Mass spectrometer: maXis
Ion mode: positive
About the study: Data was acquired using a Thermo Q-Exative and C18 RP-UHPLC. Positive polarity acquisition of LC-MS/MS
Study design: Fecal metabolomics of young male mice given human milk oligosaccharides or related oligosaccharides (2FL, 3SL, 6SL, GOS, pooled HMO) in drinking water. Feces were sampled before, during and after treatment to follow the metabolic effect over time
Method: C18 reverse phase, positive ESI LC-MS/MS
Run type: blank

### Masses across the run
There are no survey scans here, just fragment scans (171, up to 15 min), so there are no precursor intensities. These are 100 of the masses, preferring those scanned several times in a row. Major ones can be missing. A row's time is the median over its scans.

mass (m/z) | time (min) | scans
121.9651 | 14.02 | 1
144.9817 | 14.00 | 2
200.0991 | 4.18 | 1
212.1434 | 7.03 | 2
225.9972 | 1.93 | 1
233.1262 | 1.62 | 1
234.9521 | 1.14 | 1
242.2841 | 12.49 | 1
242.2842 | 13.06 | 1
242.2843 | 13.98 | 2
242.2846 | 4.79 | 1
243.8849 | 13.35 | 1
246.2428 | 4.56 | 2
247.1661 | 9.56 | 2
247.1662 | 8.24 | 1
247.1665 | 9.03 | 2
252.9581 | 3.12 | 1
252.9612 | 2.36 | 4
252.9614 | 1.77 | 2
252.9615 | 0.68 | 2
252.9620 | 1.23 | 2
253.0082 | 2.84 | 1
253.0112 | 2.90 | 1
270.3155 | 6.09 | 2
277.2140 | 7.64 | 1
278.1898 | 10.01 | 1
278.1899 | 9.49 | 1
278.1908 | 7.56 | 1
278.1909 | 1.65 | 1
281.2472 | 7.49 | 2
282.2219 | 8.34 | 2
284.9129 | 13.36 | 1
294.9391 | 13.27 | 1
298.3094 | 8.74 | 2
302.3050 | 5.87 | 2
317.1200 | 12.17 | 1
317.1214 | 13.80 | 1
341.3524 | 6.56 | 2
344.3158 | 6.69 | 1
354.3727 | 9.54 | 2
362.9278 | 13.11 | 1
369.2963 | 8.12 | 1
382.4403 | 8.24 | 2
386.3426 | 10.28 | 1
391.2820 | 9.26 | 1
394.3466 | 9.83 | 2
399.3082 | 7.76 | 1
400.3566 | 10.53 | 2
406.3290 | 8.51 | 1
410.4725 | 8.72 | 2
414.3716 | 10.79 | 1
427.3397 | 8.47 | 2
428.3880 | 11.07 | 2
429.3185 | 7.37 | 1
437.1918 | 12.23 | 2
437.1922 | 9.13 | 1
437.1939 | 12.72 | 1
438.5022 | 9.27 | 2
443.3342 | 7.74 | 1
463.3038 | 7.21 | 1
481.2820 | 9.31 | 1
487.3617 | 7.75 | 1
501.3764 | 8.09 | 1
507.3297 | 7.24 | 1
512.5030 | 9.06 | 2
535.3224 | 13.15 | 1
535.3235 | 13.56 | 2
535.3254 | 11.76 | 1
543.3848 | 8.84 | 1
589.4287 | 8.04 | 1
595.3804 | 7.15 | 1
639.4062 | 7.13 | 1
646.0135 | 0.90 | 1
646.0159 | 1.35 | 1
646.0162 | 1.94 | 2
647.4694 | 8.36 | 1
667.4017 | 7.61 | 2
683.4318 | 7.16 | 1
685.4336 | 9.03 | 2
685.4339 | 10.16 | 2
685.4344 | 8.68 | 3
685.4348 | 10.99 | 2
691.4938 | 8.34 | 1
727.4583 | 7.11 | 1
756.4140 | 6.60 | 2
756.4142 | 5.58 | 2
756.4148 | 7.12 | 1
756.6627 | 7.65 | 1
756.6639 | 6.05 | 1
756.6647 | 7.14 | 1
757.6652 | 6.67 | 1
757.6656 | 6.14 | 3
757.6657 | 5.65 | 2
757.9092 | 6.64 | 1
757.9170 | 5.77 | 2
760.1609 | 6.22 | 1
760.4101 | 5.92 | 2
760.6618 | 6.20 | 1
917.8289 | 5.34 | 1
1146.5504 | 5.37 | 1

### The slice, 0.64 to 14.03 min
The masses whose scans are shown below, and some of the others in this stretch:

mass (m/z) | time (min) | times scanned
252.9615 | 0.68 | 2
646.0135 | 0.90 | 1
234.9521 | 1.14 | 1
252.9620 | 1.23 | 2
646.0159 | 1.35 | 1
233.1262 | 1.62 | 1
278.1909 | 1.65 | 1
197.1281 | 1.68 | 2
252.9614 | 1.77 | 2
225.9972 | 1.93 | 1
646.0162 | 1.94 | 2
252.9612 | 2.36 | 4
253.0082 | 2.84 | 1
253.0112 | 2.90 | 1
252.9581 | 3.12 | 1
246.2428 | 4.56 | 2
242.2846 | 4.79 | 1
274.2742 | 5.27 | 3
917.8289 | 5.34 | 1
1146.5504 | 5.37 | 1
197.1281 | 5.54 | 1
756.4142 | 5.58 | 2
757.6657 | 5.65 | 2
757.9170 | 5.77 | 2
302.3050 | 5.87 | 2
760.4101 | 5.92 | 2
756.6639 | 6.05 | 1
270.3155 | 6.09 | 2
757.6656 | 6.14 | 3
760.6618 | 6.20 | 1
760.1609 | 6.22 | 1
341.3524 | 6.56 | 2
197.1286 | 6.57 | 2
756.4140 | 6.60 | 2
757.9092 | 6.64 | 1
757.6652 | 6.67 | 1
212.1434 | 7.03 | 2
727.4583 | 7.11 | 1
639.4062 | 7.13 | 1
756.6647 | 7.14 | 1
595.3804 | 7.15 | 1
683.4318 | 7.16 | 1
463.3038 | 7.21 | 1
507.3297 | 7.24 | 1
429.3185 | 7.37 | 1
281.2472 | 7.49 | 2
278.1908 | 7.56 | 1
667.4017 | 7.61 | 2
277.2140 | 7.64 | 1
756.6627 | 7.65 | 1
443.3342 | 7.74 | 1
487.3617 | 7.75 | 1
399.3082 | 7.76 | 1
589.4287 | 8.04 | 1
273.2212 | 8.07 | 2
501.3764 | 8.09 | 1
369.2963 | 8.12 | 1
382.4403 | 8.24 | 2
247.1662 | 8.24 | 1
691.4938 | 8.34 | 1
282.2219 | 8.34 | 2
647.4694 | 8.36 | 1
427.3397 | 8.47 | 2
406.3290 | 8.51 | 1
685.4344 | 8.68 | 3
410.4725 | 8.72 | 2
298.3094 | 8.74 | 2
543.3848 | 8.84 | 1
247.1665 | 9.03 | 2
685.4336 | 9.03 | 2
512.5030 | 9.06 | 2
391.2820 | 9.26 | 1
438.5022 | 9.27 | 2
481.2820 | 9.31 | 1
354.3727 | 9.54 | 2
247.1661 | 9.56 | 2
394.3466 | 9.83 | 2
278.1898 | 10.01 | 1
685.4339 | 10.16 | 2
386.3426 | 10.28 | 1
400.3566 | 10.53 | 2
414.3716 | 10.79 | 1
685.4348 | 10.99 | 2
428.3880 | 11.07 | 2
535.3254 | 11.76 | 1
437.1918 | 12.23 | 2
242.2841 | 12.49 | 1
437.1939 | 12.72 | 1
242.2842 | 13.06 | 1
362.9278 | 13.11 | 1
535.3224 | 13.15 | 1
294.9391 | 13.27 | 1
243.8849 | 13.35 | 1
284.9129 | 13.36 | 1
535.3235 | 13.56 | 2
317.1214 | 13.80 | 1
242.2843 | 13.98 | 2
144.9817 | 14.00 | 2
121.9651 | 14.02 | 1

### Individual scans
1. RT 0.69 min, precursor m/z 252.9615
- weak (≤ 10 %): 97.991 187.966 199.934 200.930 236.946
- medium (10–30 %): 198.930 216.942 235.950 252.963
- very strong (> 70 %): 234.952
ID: Likely inorganic or metal-containing ion. A better scan would help confirm this.

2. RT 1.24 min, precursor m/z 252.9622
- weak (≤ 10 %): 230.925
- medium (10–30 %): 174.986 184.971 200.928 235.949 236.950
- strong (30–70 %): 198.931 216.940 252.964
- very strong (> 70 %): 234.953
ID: Likely inorganic or metal-containing ion. A better scan would help confirm this.

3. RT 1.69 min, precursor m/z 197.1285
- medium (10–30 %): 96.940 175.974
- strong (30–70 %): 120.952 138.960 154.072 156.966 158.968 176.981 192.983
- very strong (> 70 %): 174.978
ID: No annotation.

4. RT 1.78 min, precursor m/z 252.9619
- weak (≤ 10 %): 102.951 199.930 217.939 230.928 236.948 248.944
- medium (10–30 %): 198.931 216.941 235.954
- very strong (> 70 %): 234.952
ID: Likely inorganic or metal-containing ion.

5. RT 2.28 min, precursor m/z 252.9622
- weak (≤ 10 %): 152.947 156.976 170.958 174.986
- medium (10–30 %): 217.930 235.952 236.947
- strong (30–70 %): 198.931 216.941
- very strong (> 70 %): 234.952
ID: Precursor loses H2O to 234.952, 2 H2O to 216.941, 3 H2O to 198.931.

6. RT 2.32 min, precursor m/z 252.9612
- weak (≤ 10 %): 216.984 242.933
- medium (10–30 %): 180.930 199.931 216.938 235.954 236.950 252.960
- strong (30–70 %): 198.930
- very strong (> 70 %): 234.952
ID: Precursor loses H2O to 234.952, 3 H2O to 198.930.

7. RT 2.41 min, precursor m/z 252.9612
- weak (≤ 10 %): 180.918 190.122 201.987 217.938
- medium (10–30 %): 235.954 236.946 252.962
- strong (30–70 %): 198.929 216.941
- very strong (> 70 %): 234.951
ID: Precursor loses H2O to 234.951, 2 H2O to 216.941, 3 H2O to 198.929.

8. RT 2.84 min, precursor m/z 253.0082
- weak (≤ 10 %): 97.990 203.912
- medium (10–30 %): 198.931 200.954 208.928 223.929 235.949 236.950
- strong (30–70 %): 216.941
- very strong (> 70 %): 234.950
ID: Not annotated.

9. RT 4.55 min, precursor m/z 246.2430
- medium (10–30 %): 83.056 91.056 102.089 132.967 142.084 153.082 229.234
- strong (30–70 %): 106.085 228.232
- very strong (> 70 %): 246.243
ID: The ion is C14H32NO2+. Some main peaks are unassigned, so the spectrum may be mixed.

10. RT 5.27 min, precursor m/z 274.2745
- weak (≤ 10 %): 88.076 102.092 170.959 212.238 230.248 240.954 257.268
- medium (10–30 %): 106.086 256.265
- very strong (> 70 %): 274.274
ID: The ion is C16H36NO2+.
Chance of each structure: 0.25 Palmitic acid, CCCCCCCCCCCCCCCC(=O)O as [M+NH4]+; 0.14 Lauryldiethanolamine, CCCCCCCCCCCCN(CCO)CCO as [M+H]+; 0.61 none of these
Peak assignments: 88.076 C4H10NO+ (C12H26O lost); 102.092 C5H12NO+ (C11H24O lost); 106.086 C4H12NO2+ (C12H24 lost); 212.238 C14H30N+ (C2H6O2 lost); 230.248 C14H32NO+ (C2H4O lost); 256.265 C16H34NO+ (H2O lost); 274.274 C16H36NO2+ precursor

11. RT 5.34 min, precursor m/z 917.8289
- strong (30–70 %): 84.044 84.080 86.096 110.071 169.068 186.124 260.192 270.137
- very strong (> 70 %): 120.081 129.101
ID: Low-mass fragments fit 120.081 C8H10N+, 86.096 C5H12N+, 84.080 C5H10N+, 84.044 C4H6NO+. Often a marker: 120.081 (phenylalanine immonium), 86.096 (leucine or isoleucine immonium), 84.080 (lysine or pipecolate immonium); isomers are possible.

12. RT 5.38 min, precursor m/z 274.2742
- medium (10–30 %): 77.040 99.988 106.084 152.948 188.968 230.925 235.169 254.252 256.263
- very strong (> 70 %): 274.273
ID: Best ion formula, uncertain: C16H36NO2+. Some main peaks are unassigned, so the spectrum may be mixed.

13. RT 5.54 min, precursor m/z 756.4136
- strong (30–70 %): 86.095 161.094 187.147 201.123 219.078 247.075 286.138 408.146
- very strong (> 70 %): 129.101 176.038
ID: Not annotated.

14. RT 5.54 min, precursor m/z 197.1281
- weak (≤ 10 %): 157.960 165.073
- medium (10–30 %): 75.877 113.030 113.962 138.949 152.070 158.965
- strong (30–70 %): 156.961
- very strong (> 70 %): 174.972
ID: Best ion formula, uncertain: C10H17N2O2+. This spectrum alone may not be enough to confirm it. Some main peaks are unassigned, so the spectrum may be mixed.

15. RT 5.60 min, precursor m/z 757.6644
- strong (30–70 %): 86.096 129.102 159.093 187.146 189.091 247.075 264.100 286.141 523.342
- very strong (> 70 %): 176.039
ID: Low-mass fragments fit 86.096 C5H12N+. Often a marker: 86.096 (leucine or isoleucine immonium); isomers are possible.

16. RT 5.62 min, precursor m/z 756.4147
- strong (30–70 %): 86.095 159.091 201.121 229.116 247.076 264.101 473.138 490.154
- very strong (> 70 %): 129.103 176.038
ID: Low-mass fragments fit 86.095 C5H12N+. Often a marker: 86.095 (leucine or isoleucine immonium); isomers are possible.

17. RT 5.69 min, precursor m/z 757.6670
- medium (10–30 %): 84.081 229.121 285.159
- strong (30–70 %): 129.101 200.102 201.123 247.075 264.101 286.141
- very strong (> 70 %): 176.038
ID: Low-mass fragments fit 84.081 C5H10N+. Often a marker: 84.081 (lysine or pipecolate immonium); isomers are possible.

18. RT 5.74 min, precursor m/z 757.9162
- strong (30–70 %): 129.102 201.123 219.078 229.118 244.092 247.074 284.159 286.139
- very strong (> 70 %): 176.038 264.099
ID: Not annotated.

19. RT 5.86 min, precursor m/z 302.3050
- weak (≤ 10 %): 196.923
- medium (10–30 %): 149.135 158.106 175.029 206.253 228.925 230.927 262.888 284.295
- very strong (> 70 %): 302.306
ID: Best ion formula, uncertain: C18H40NO2+.

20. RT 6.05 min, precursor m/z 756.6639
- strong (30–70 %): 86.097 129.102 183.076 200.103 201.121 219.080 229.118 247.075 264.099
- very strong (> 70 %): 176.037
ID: Low-mass fragments fit 86.097 C5H12N+. Often a marker: 86.097 (leucine or isoleucine immonium); isomers are possible.

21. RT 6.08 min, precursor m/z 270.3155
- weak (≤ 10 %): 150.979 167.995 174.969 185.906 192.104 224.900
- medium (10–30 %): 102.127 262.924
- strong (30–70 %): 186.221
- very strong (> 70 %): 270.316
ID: The ion is C18H40N+.

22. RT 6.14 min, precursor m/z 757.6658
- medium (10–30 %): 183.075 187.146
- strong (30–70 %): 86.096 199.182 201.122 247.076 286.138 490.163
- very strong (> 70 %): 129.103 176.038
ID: Low-mass fragments fit 86.096 C5H12N+. Often a marker: 86.096 (leucine or isoleucine immonium); isomers are possible.

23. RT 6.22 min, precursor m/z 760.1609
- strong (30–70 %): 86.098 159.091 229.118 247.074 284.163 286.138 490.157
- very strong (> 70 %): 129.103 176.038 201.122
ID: Low-mass fragments fit 129.103 C6H13N2O+, 86.098 C5H12N+. Often a marker: 86.098 (leucine or isoleucine immonium); isomers are possible.

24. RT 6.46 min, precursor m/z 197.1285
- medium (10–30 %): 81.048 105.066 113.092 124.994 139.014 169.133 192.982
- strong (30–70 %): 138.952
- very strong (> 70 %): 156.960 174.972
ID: Precursor loses CO to 169.133.

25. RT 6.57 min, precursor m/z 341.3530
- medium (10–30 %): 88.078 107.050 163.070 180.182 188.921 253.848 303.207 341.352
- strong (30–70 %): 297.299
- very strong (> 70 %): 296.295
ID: Best ion formula, uncertain: C21H45N2O+. A better scan would help confirm this. Some main peaks are unassigned, so the spectrum may be mixed.

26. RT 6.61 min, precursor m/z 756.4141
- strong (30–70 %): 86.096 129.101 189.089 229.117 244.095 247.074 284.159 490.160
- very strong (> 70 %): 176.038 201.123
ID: Low-mass fragments fit 86.096 C5H12N+. Often a marker: 86.096 (leucine or isoleucine immonium); isomers are possible.

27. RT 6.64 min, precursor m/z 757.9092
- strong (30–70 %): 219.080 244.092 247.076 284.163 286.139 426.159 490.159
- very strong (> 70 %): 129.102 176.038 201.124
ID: Not annotated.

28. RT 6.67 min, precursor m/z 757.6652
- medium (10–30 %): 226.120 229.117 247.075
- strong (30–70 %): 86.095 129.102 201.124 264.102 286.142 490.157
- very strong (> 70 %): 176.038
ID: Low-mass fragments fit 86.095 C5H12N+. Often a marker: 86.095 (leucine or isoleucine immonium); isomers are possible.

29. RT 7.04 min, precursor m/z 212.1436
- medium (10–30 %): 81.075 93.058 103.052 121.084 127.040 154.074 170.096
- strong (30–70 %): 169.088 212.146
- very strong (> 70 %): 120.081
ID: C15H18N+; most likely C15H17N as [M+H]+. No structure assigned.
Peak assignments: 120.081 C8H10N+ (C7H8 lost); 170.096 C12H12N+ (C3H6 lost); 212.146 C15H18N+ precursor

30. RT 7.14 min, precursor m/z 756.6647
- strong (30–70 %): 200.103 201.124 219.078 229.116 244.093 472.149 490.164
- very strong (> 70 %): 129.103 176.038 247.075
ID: No annotation.

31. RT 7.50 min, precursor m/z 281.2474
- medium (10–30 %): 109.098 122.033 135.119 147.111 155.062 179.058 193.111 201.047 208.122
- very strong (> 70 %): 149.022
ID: Best ion formula, uncertain: C18H33O2+. A better scan would help confirm this. Some main peaks are unassigned, so the spectrum may be mixed.

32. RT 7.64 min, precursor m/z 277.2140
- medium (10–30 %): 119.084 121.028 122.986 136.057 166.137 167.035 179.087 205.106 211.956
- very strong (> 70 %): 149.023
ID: Unassigned.

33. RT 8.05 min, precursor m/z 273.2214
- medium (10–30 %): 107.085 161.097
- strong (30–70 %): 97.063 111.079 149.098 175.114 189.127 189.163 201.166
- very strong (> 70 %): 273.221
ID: Best ion formula, uncertain: C19H29O+.

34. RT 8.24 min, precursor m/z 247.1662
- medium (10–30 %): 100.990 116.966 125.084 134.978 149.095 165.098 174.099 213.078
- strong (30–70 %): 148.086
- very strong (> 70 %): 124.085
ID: Best ion formula, uncertain: C12H19N6+. A better scan would help confirm this. Some main peaks are unassigned, so the spectrum may be mixed.

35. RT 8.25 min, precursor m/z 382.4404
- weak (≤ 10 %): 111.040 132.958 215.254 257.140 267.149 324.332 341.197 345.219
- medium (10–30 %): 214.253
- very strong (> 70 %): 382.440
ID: Best ion formula, uncertain: C26H56N+.

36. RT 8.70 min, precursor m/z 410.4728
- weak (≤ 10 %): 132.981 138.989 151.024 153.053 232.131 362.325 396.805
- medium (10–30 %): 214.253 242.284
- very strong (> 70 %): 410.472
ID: Best ion formula, uncertain: C28H60N+.

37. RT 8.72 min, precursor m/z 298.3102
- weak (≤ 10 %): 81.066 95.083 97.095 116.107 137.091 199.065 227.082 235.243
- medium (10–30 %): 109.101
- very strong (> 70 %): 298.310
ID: Tentatively Tridemorph, CCCCCCCCCCCCCN1CC(C)OC(C)C1 or a related isomer (C19H39NO, [M+H]+).

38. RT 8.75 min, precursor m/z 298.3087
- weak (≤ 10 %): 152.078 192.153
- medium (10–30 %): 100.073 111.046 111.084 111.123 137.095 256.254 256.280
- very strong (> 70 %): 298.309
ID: Best ion formula, uncertain: C19H40NO+. A better scan would help confirm this.

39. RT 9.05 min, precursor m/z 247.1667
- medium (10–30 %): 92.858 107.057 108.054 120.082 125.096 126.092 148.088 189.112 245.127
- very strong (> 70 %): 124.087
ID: The ion is C12H19N6+. A better scan would help confirm this.
Peak assignments: 120.082 C8H10N+ (C4H9N5 lost); 124.087 C6H10N3+ (C6H9N3 lost); 148.088 C8H10N3+ (C4H9N3 lost); 189.112 C10H13N4+ (C2H6N2 lost)

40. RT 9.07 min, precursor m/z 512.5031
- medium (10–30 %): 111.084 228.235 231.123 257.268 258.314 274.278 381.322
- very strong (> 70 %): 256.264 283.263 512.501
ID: Best ion formula, uncertain: C32H66NO3+.
Peak assignments: 256.264 C16H34NO+; 283.263 C18H35O2+; 512.501 C32H66NO3+ precursor

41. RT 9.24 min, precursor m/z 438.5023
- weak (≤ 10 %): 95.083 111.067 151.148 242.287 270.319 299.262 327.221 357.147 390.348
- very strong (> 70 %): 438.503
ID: Best ion formula, uncertain: C30H64N+. A better scan would help confirm this.

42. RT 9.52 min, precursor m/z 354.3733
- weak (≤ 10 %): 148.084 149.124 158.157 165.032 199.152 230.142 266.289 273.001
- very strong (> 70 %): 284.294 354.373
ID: C23H48NO+; most likely C23H47NO as [M+H]+. No structure assigned.
Peak assignments: 284.294 C18H38NO+ (C5H10 lost); 354.373 C23H48NO+ precursor

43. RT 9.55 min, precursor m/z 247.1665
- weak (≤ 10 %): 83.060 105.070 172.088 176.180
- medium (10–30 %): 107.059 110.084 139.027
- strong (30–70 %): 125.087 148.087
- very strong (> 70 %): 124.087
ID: Best ion formula, uncertain: C12H19N6+.
Peak assignments: 83.060 C4H7N2+ (C8H12N4 lost); 105.070 C8H9+ (C4H10N6 lost); 124.087 C6H10N3+ (C6H9N3 lost); 148.087 C8H10N3+ (C4H9N3 lost); 172.088 C10H10N3+ (C2H9N3 lost)

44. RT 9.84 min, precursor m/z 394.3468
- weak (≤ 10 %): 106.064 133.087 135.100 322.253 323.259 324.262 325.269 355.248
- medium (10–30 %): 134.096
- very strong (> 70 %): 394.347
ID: Likely DODPA, CC(C)(C)CC(C)(C)c1ccc(Nc2ccc(C(C)(C)CC(C)(C)C)cc2)cc1 (C28H43N, [M+H]+). Class: Benzene and substituted derivatives.
Chance of each structure for C28H43N [M+H]+: 0.70 DODPA, CC(C)(C)CC(C)(C)c1ccc(Nc2ccc(C(C)(C)CC(C)(C)C)cc2)cc1; 0.12 CCCCCC(C)(C)c1ccc(Nc2ccc(C(C)(C)CCCCC)cc2)cc1; 0.04 CCC(C)(C)C(C)(C)c1ccc(Nc2ccc(C(C)(C)C(C)(C)CC)cc2)cc1; 0.14 none of these
Peak assignments: 134.096 C9H12N+; 322.253 C23H32N+ (*C(C)(C)c1ccc(Nc2ccc(C(C)(C)CC(C)(C)C)cc2)cc1); 394.347 C28H44N+ precursor

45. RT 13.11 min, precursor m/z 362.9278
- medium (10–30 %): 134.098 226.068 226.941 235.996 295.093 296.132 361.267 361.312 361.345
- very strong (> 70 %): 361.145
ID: Low-mass fragments fit 134.098 C9H12N+.

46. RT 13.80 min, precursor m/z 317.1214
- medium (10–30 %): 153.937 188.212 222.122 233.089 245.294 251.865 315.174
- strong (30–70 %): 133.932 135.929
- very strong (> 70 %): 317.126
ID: No annotation.

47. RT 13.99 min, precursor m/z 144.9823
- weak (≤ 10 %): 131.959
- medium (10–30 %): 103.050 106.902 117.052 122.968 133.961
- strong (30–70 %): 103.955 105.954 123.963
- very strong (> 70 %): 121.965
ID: Likely inorganic or metal-containing ion.

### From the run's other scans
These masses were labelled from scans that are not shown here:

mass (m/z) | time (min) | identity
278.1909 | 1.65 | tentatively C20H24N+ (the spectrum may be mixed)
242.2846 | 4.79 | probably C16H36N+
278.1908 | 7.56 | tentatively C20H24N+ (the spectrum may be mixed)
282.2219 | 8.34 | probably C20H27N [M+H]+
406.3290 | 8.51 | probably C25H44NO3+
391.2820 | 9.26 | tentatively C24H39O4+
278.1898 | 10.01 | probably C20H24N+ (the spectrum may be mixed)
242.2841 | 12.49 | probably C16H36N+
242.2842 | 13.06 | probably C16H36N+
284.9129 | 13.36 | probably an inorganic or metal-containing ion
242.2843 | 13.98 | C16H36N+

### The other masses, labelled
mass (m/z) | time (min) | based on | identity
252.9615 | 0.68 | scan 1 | probably an inorganic or metal-containing ion
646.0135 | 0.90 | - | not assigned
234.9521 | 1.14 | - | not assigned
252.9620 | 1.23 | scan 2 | probably an inorganic or metal-containing ion
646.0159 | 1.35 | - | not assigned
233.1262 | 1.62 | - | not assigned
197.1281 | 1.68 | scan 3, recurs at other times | not assigned (perhaps background, or a peak's tail)
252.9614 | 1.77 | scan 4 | probably an inorganic or metal-containing ion
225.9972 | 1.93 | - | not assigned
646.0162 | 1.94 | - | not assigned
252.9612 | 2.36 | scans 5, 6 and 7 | not assigned
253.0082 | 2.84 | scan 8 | not assigned
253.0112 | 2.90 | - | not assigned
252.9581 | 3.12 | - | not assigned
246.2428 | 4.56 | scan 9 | probably C14H32NO2+ (the spectrum may be mixed)
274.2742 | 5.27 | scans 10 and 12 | C16H36NO2+
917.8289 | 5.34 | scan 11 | not assigned
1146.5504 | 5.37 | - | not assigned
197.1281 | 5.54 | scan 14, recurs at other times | tentatively C10H17N2O2+ (the spectrum may be mixed) (perhaps background, or a peak's tail)
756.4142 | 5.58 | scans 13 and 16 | not assigned
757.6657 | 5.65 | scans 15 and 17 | not assigned
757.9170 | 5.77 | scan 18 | not assigned
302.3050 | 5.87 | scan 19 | tentatively C18H40NO2+
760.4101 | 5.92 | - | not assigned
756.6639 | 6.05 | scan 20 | not assigned
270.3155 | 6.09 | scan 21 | probably C18H40N+
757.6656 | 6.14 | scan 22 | not assigned
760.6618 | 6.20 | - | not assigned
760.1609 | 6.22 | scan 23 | not assigned
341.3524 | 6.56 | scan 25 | tentatively C21H45N2O+ (the spectrum may be mixed)
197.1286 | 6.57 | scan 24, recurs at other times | not assigned (perhaps background, or a peak's tail)
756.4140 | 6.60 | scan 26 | not assigned
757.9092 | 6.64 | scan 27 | not assigned
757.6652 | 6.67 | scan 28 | not assigned
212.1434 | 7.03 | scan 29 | probably C15H17N [M+H]+
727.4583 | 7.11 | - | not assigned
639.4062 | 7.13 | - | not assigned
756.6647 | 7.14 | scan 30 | not assigned
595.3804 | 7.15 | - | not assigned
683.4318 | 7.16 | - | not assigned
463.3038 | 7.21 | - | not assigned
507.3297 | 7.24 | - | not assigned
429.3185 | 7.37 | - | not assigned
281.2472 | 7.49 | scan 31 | tentatively C18H33O2+ (the spectrum may be mixed)
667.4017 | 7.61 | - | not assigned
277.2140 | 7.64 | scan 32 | not assigned
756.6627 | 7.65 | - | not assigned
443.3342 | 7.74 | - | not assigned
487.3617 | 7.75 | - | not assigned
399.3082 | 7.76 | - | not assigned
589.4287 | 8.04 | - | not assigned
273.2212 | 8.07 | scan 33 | tentatively C19H29O+
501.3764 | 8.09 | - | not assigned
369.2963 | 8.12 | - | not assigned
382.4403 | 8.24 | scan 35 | tentatively C26H56N+
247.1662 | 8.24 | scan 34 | tentatively C12H19N6+ (the spectrum may be mixed)
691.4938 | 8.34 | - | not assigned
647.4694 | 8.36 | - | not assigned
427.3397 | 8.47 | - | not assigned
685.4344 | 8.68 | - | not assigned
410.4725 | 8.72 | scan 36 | tentatively C28H60N+
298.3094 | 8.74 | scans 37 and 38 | tentatively Tridemorph or an isomer, C19H39NO [M+H]+
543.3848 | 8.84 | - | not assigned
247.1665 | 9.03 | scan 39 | probably C12H19N6+
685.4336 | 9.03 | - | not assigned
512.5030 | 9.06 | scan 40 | tentatively C32H66NO3+
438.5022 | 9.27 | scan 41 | tentatively C30H64N+
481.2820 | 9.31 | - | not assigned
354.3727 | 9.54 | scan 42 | probably C23H47NO [M+H]+
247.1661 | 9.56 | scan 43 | tentatively C12H19N6+
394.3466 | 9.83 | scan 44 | likely DODPA, C28H43N [M+H]+, usually a lab contaminant
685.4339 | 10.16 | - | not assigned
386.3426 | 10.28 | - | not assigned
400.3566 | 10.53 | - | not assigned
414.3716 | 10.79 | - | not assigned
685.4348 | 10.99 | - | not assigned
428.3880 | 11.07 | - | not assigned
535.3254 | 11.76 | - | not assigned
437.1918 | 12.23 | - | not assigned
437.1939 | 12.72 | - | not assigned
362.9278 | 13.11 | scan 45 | not assigned
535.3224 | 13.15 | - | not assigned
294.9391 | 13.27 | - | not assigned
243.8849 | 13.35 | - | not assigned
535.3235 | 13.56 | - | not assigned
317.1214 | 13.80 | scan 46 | not assigned
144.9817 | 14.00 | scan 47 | probably an inorganic or metal-containing ion
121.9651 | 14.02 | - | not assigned